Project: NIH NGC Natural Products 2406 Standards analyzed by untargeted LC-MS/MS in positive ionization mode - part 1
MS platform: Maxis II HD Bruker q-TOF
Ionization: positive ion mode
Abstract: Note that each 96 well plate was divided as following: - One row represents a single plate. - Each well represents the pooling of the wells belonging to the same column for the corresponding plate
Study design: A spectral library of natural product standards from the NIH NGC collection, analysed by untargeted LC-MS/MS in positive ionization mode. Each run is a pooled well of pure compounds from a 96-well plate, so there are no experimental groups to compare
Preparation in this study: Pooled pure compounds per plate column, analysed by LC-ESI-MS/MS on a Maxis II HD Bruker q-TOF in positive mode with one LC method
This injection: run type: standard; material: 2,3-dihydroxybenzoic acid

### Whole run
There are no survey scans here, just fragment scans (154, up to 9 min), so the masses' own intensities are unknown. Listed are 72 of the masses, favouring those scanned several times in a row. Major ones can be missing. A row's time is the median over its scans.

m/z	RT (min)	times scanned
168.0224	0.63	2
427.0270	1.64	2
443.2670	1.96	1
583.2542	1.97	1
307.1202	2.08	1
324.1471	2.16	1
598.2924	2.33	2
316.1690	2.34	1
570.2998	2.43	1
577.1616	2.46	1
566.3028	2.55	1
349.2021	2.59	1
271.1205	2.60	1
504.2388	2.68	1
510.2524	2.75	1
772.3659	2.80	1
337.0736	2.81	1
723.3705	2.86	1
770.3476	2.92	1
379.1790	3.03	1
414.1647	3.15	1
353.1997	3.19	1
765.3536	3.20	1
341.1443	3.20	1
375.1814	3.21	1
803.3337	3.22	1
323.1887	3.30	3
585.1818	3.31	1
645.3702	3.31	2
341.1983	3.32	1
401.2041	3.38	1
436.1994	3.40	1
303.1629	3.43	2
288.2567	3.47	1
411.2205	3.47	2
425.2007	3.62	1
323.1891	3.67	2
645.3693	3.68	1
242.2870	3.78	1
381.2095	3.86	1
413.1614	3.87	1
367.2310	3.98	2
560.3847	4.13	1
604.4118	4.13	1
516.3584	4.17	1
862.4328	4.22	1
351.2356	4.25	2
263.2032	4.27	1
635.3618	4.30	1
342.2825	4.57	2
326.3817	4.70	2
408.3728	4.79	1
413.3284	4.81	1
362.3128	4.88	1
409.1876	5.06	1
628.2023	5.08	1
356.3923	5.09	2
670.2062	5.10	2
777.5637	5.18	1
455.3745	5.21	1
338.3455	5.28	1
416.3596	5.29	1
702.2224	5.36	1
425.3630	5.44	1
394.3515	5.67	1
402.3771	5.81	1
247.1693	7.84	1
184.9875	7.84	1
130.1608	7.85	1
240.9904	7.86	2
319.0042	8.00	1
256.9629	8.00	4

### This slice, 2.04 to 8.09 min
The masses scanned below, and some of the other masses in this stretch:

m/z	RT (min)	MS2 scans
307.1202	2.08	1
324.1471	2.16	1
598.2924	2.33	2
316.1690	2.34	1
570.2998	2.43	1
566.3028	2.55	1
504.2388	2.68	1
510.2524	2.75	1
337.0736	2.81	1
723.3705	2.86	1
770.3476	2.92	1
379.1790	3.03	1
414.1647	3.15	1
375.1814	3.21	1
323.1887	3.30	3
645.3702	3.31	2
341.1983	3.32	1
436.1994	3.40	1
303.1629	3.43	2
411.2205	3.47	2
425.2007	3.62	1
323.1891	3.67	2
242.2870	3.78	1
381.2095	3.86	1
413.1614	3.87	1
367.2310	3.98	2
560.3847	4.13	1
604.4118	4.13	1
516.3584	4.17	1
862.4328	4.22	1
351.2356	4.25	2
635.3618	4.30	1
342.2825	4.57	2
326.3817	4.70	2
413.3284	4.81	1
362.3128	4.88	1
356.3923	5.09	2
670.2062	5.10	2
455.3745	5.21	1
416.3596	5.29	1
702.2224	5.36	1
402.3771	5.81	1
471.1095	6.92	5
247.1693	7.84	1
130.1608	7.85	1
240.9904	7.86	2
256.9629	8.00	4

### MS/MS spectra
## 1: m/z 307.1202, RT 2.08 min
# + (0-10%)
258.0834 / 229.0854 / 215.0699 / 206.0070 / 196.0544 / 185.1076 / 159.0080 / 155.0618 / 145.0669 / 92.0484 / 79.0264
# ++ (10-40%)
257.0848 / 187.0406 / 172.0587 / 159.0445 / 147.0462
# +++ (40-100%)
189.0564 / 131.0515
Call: Tentative composition C16H19O6+. This scan alone may not settle the call. Confidence 0.62.
Chance of each structure for C16H18O6 [M+H]+:
Cimifugin, COc1c2c(cc3oc(CO)cc(=O)c13)OC(C(C)(C)O)C2: 28%
COCc1cc(=O)c2c(O)c3c(cc2o1)OC(C(C)(C)O)C3: 3%
something else: 69%
Peak formulas, by exact mass:
m/z 159.0445 C10H7O2+
m/z 187.0406 C11H7O3+
m/z 189.0564 C11H9O3+
m/z 215.0699 C13H11O3+ (loss of C3H8O3)
m/z 229.0854 C14H13O3+ (loss of C2H6O3)

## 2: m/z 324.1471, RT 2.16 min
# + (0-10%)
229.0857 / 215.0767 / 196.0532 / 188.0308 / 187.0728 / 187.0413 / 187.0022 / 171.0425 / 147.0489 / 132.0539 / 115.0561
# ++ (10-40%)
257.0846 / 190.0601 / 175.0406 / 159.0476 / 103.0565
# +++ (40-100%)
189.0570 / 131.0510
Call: Tentative composition C16H22NO6+. Confidence 0.53.
Chance of each structure for C16H18O6 [M+NH4]+:
COc1ccc2ccc(=O)oc2c1CC(OC=O)C(C)(C)O: 14%
something else: 86%
Peak formulas, by exact mass:
m/z 115.0561 C9H7+
m/z 131.0510 C9H7O+
m/z 171.0425 C11H7O2+
m/z 175.0406 C10H7O3+
m/z 229.0857 C14H13O3+

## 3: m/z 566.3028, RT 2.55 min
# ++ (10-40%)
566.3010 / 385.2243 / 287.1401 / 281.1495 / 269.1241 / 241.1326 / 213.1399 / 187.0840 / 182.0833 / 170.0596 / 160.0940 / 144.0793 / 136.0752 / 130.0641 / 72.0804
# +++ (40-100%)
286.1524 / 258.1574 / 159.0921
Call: [M+H]+ of C30H39N5O6; a weak lead is Psegynamide C, CC(C)C(NC(=O)C(N)Cc1c[nH]c2ccccc12)C(=O)NC(C(=O)NC(Cc1ccc(O)cc1)C(=O)O)C(C)C or something close to it. Confidence 0.62.
Peak formulas, by exact mass:
m/z 72.0804 C4H10N+
m/z 130.0641 C9H8N+
m/z 136.0752 C8H10NO+
m/z 144.0793 C10H10N+
m/z 159.0921 C10H11N2+
m/z 170.0596 C11H8NO+
m/z 213.1399 C14H17N2+
m/z 241.1326 C15H17N2O+
m/z 269.1241 C11H17N4O4+
m/z 281.1495 C14H21N2O4+
m/z 566.3010 C30H40N5O6+ precursor

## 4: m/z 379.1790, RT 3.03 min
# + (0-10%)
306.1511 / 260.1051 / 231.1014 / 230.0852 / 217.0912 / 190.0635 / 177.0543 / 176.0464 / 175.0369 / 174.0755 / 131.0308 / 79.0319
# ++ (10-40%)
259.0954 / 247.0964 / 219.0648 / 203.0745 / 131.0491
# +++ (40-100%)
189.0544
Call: [M+H]+ of C20H26O7; a weak lead is COc1cc2oc(=O)ccc2cc1C(O)C(OC(=O)CC(C)C)C(C)(C)O or something close to it. This scan alone may not settle the call. Confidence 0.52.
Chance of each structure for C20H26O7 [M+H]+:
COc1cc2oc(=O)ccc2cc1C(O)C(OC(=O)CC(C)C)C(C)(C)O: 8%
CCC(C)C(=O)OC(C(O)c1cc2ccc(=O)oc2cc1OC)C(C)(C)O: 4%
something else: 88%
Peak formulas, by exact mass:
m/z 131.0491 C9H7O+
m/z 177.0543 C10H9O3+
m/z 189.0544 C11H9O3+
m/z 219.0648 C12H11O4+
m/z 231.1014 C14H15O3+
m/z 247.0964 C14H15O4+
m/z 259.0954 C15H15O4+

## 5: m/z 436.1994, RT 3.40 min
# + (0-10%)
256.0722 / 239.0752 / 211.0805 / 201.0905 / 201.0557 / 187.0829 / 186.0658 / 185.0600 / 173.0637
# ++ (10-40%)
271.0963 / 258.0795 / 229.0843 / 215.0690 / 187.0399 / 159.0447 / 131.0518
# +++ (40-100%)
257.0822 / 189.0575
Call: Tentative composition C22H30NO8+. Confidence 0.66.
Peak formulas, by exact mass:
m/z 159.0447 C10H7O2+
m/z 185.0600 C12H9O2+
m/z 187.0399 C11H7O3+
m/z 201.0557 C12H9O3+
m/z 201.0905 C13H13O2+
m/z 211.0805 C7H15O7+
m/z 215.0690 C13H11O3+
m/z 229.0843 C14H13O3+
m/z 239.0752 C8H15O8+
m/z 257.0822 C15H13O4+
m/z 271.0963 C16H15O4+

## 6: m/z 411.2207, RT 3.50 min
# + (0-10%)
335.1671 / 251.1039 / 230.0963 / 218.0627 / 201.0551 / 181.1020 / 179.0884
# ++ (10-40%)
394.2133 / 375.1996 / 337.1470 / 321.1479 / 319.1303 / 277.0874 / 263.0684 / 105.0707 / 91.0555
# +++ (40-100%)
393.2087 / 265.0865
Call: Tentative composition C25H31O5+. Confidence 0.55.
Peak formulas, by exact mass:
m/z 91.0555 C7H7+
m/z 105.0707 C8H9+
m/z 181.1020 C14H13+
m/z 201.0551 C12H9O3+
m/z 251.1039 C17H15O2+
m/z 265.0865 C17H13O3+
m/z 321.1479 C21H21O3+ (loss of C4H10O2)
m/z 335.1671 C22H23O3+ (loss of C3H8O2)
m/z 337.1470 C21H21O4+ (loss of C4H10O)
m/z 375.1996 C25H27O3+ (loss of 2 H2O)
m/z 393.2087 C25H29O4+ (loss of H2O)

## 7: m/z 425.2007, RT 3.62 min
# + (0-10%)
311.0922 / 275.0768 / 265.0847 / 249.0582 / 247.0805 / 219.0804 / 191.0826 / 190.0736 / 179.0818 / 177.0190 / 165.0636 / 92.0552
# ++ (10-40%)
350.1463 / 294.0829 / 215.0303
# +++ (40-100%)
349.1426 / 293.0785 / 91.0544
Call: Tentative composition C25H29O6+. This scan alone may not settle the call. Confidence 0.68.
Peak formulas, by exact mass:
m/z 91.0544 C7H7+
m/z 219.0804 C16H11O+
m/z 265.0847 C17H13O3+
m/z 293.0785 C18H13O4+
m/z 349.1426 C22H21O4+ (loss of C3H8O2)

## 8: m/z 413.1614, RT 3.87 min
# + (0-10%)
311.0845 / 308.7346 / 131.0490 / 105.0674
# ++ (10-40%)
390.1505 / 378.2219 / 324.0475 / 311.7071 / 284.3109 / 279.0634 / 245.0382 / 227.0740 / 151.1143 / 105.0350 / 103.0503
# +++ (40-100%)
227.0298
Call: Tentative composition C23H25O7+. This scan alone may not settle the call.

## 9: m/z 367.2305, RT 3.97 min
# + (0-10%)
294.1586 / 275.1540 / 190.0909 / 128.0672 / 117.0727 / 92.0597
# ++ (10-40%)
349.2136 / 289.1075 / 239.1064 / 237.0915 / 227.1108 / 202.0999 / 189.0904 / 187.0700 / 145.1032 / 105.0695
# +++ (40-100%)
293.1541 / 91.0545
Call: Tentative composition C24H31O3+. Confidence 0.53.
Peak formulas, by exact mass:
m/z 91.0545 C7H7+
m/z 105.0695 C8H9+
m/z 189.0904 C12H13O2+
m/z 237.0915 C16H13O2+
m/z 239.1064 C16H15O2+
m/z 293.1541 C20H21O2+ (loss of C4H10O)
m/z 349.2136 C24H29O2+ (loss of H2O)

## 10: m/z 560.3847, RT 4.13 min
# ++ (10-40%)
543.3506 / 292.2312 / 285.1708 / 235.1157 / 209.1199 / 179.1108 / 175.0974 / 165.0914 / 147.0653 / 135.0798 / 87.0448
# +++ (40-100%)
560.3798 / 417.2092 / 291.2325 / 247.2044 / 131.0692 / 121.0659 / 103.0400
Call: [M+NH4]+ of C29H50O9; a weak lead is CCCCCCCCCc1ccc(OCCOCCOCCOCCOCCOCCOCC(=O)O)cc1 or something close to it. This scan alone may not settle the call. Confidence 0.51.
Chance of each structure for C29H50O9 [M+NH4]+:
CCCCCCCCCc1ccc(OCCOCCOCCOCCOCCOCCOCC(=O)O)cc1: 21%
CCC(C)CCC(CC)c1ccc(OCCOCCOCCOCCOCCOCCOCC(=O)O)cc1: 8%
something else: 71%
Peak formulas, by exact mass:
m/z 87.0448 C4H7O2+
m/z 103.0400 C4H7O3+
m/z 121.0659 C8H9O+
m/z 131.0692 C6H11O3+
m/z 135.0798 C9H11O+
m/z 147.0653 C6H11O4+
m/z 165.0914 C10H13O2+
m/z 175.0974 C8H15O4+
m/z 235.1157 C10H19O6+
m/z 247.2044 C17H27O+
m/z 285.1708 C15H25O5+
m/z 291.2325 C19H31O2+
m/z 417.2092 C20H33O9+
m/z 543.3506 C29H51O9+ (loss of NH3)
m/z 560.3798 C29H54NO9+ precursor

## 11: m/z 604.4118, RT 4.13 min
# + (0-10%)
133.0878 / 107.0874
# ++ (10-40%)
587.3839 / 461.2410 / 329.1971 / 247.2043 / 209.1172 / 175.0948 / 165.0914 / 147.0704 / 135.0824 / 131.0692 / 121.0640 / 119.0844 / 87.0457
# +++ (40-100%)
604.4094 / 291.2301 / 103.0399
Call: Tentative composition C31H58NO10+. This scan alone may not settle the call. Confidence 0.76.
Chance of each structure for C31H54O10 [M+NH4]+:
CCCCCCCCCc1ccc(OCCOCCOCCOCCOCCOCCOCCOCC(=O)O)cc1: 10%
something else: 90%
Peak formulas, by exact mass:
m/z 87.0457 C4H7O2+
m/z 103.0399 C4H7O3+
m/z 107.0874 C8H11+
m/z 119.0844 C9H11+
m/z 121.0640 C8H9O+
m/z 131.0692 C6H11O3+
m/z 165.0914 C10H13O2+
m/z 175.0948 C8H15O4+
m/z 209.1172 C12H17O3+
m/z 247.2043 C17H27O+
m/z 291.2301 C19H31O2+
m/z 329.1971 C17H29O6+
m/z 461.2410 C22H37O10+
m/z 587.3839 C31H55O10+ (loss of NH3)
m/z 604.4094 C31H58NO10+ precursor

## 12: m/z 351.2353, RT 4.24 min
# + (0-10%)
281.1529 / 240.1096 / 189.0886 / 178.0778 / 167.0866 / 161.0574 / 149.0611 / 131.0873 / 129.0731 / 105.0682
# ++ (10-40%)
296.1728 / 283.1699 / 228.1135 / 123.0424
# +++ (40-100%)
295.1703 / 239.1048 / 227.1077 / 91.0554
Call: Likely CC(C)=CCc1c(O)cc(CCc2ccccc2)c(CC=C(C)C)c1O or a close isomer (C24H30O2, [M+H]+). Confidence 0.79.
Peak formulas, by exact mass:
m/z 91.0554 C7H7+
m/z 105.0682 C8H9+
m/z 123.0424 C7H7O2+
m/z 131.0873 C10H11+
m/z 149.0611 C9H9O2+
m/z 167.0866 C13H11+
m/z 227.1077 C15H15O2+
m/z 239.1048 C16H15O2+
m/z 281.1529 C19H21O2+ (loss of C5H10)
m/z 283.1699 C19H23O2+ (loss of C5H8)
m/z 295.1703 C20H23O2+ (loss of C4H8)

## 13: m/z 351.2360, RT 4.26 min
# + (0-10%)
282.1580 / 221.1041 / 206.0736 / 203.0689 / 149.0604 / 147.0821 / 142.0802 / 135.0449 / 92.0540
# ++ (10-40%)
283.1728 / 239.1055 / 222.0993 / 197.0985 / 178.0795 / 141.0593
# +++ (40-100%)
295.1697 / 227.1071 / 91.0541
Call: Likely CC(C)=CCc1c(O)cc(CCc2ccccc2)c(CC=C(C)C)c1O or a close isomer (C24H30O2, [M+H]+). This scan alone may not settle the call. Confidence 0.73.
Peak formulas, by exact mass:
m/z 91.0541 C7H7+
m/z 135.0449 C8H7O2+
m/z 147.0821 C10H11O+
m/z 149.0604 C9H9O2+
m/z 227.1071 C15H15O2+
m/z 239.1055 C16H15O2+
m/z 295.1697 C20H23O2+ (loss of C4H8)

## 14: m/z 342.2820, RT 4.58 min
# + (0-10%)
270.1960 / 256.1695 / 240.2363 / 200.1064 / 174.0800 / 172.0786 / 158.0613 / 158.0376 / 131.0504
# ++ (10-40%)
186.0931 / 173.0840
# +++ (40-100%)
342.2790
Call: Likely Dihydroevocarpine, CCCCCCCCCCCCCc1cc(=O)c2ccccc2n1C or a close isomer (C23H35NO, [M+H]+). Confidence 0.80.
Chance of each structure for C23H35NO [M+H]+:
Dihydroevocarpine, CCCCCCCCCCCCCc1cc(=O)c2ccccc2n1C: 37%
something else: 63%
Peak formulas, by exact mass:
m/z 131.0504 C9H7O+
m/z 158.0613 C10H8NO+
m/z 186.0931 C12H12NO+
m/z 200.1064 C13H14NO+
m/z 256.1695 C17H22NO+ (loss of C6H14)
m/z 342.2790 C23H36NO+ precursor

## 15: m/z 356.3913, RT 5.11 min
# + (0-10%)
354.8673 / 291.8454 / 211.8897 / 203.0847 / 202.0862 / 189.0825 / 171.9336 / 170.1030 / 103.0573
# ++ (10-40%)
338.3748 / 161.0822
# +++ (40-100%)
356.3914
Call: Tentative composition C23H50NO+. This scan alone may not settle the call.

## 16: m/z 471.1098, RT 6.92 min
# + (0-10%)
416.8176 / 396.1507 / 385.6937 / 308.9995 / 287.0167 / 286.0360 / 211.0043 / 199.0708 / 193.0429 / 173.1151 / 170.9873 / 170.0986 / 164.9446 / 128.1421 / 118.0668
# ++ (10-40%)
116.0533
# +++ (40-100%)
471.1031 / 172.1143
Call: Probably not a sample metabolite as such: aluminium adduct ion, AlC17H25O12Na+. Confidence 0.61.

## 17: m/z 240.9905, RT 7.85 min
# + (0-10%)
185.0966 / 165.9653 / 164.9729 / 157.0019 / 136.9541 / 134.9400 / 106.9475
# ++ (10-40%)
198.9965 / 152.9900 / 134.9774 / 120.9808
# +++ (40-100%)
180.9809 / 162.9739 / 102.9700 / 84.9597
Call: Reads as inorganic or metal-containing ion. Confidence 0.80.

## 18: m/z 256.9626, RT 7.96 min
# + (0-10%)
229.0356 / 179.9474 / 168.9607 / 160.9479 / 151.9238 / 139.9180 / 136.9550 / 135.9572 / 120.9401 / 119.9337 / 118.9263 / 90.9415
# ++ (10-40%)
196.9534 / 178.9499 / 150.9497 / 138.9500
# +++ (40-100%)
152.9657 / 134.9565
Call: Reads as inorganic or metal-containing ion. Confidence 0.80.

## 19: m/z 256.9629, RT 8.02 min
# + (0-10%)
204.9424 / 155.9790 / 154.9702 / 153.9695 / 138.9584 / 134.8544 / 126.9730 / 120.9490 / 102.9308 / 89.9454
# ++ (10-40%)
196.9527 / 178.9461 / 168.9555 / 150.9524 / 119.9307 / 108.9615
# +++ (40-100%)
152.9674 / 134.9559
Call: Reads as inorganic or metal-containing ion. This scan alone may not settle the call. Confidence 0.77.

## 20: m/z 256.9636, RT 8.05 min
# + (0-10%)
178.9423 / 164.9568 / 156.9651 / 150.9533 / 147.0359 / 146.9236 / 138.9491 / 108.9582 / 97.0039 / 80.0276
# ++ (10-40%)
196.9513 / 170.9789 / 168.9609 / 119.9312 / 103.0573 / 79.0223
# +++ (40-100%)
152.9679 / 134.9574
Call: Reads as inorganic or metal-containing ion. Confidence 0.80.

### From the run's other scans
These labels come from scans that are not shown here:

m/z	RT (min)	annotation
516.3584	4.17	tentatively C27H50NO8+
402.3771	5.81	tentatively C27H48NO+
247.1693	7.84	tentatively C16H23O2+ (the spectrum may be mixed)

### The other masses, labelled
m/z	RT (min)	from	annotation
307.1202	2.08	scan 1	tentatively C16H19O6+
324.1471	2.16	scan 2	tentatively C16H22NO6+
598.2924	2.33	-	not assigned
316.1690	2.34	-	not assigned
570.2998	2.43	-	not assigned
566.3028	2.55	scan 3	tentatively Psegynamide C or an isomer, C30H39N5O6 [M+H]+
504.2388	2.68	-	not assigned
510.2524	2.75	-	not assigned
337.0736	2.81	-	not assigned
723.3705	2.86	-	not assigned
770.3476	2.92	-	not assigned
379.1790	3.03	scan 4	tentatively COc1cc2oc(=O)ccc2cc1C(O)C(OC(=O)CC(C)C)C(C)(C)O or an isomer, C20H26O7 [M+H]+
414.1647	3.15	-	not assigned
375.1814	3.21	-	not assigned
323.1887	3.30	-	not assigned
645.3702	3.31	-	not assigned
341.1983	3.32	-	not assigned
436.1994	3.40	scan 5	tentatively C22H30NO8+
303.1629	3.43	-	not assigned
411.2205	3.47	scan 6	tentatively C25H31O5+
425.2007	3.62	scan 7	tentatively C25H29O6+
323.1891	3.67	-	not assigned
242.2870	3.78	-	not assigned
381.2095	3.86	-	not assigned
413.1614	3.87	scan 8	tentatively C23H25O7+
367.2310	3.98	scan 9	tentatively C24H31O3+
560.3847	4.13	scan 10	tentatively CCCCCCCCCc1ccc(OCCOCCOCCOCCOCCOCCOCC(=O)O)cc1 or an isomer, C29H50O9 [M+NH4]+, usually a lab contaminant
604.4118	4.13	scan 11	tentatively C31H58NO10+
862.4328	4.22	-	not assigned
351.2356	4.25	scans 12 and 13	likely CC(C)=CCc1c(O)cc(CCc2ccccc2)c(CC=C(C)C)c1O or an isomer, C24H30O2 [M+H]+
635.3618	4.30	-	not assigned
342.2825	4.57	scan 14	likely Dihydroevocarpine or an isomer, C23H35NO [M+H]+
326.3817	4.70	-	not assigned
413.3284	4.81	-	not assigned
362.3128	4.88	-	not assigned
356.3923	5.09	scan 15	tentatively C23H50NO+
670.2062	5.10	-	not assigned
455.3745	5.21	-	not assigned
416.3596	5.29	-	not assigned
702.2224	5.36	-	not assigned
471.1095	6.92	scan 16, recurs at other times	probably an aluminium adduct ion (perhaps background, or a peak's tail)
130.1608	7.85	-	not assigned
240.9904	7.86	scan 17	probably an inorganic or metal-containing ion
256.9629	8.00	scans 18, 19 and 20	probably an inorganic or metal-containing ion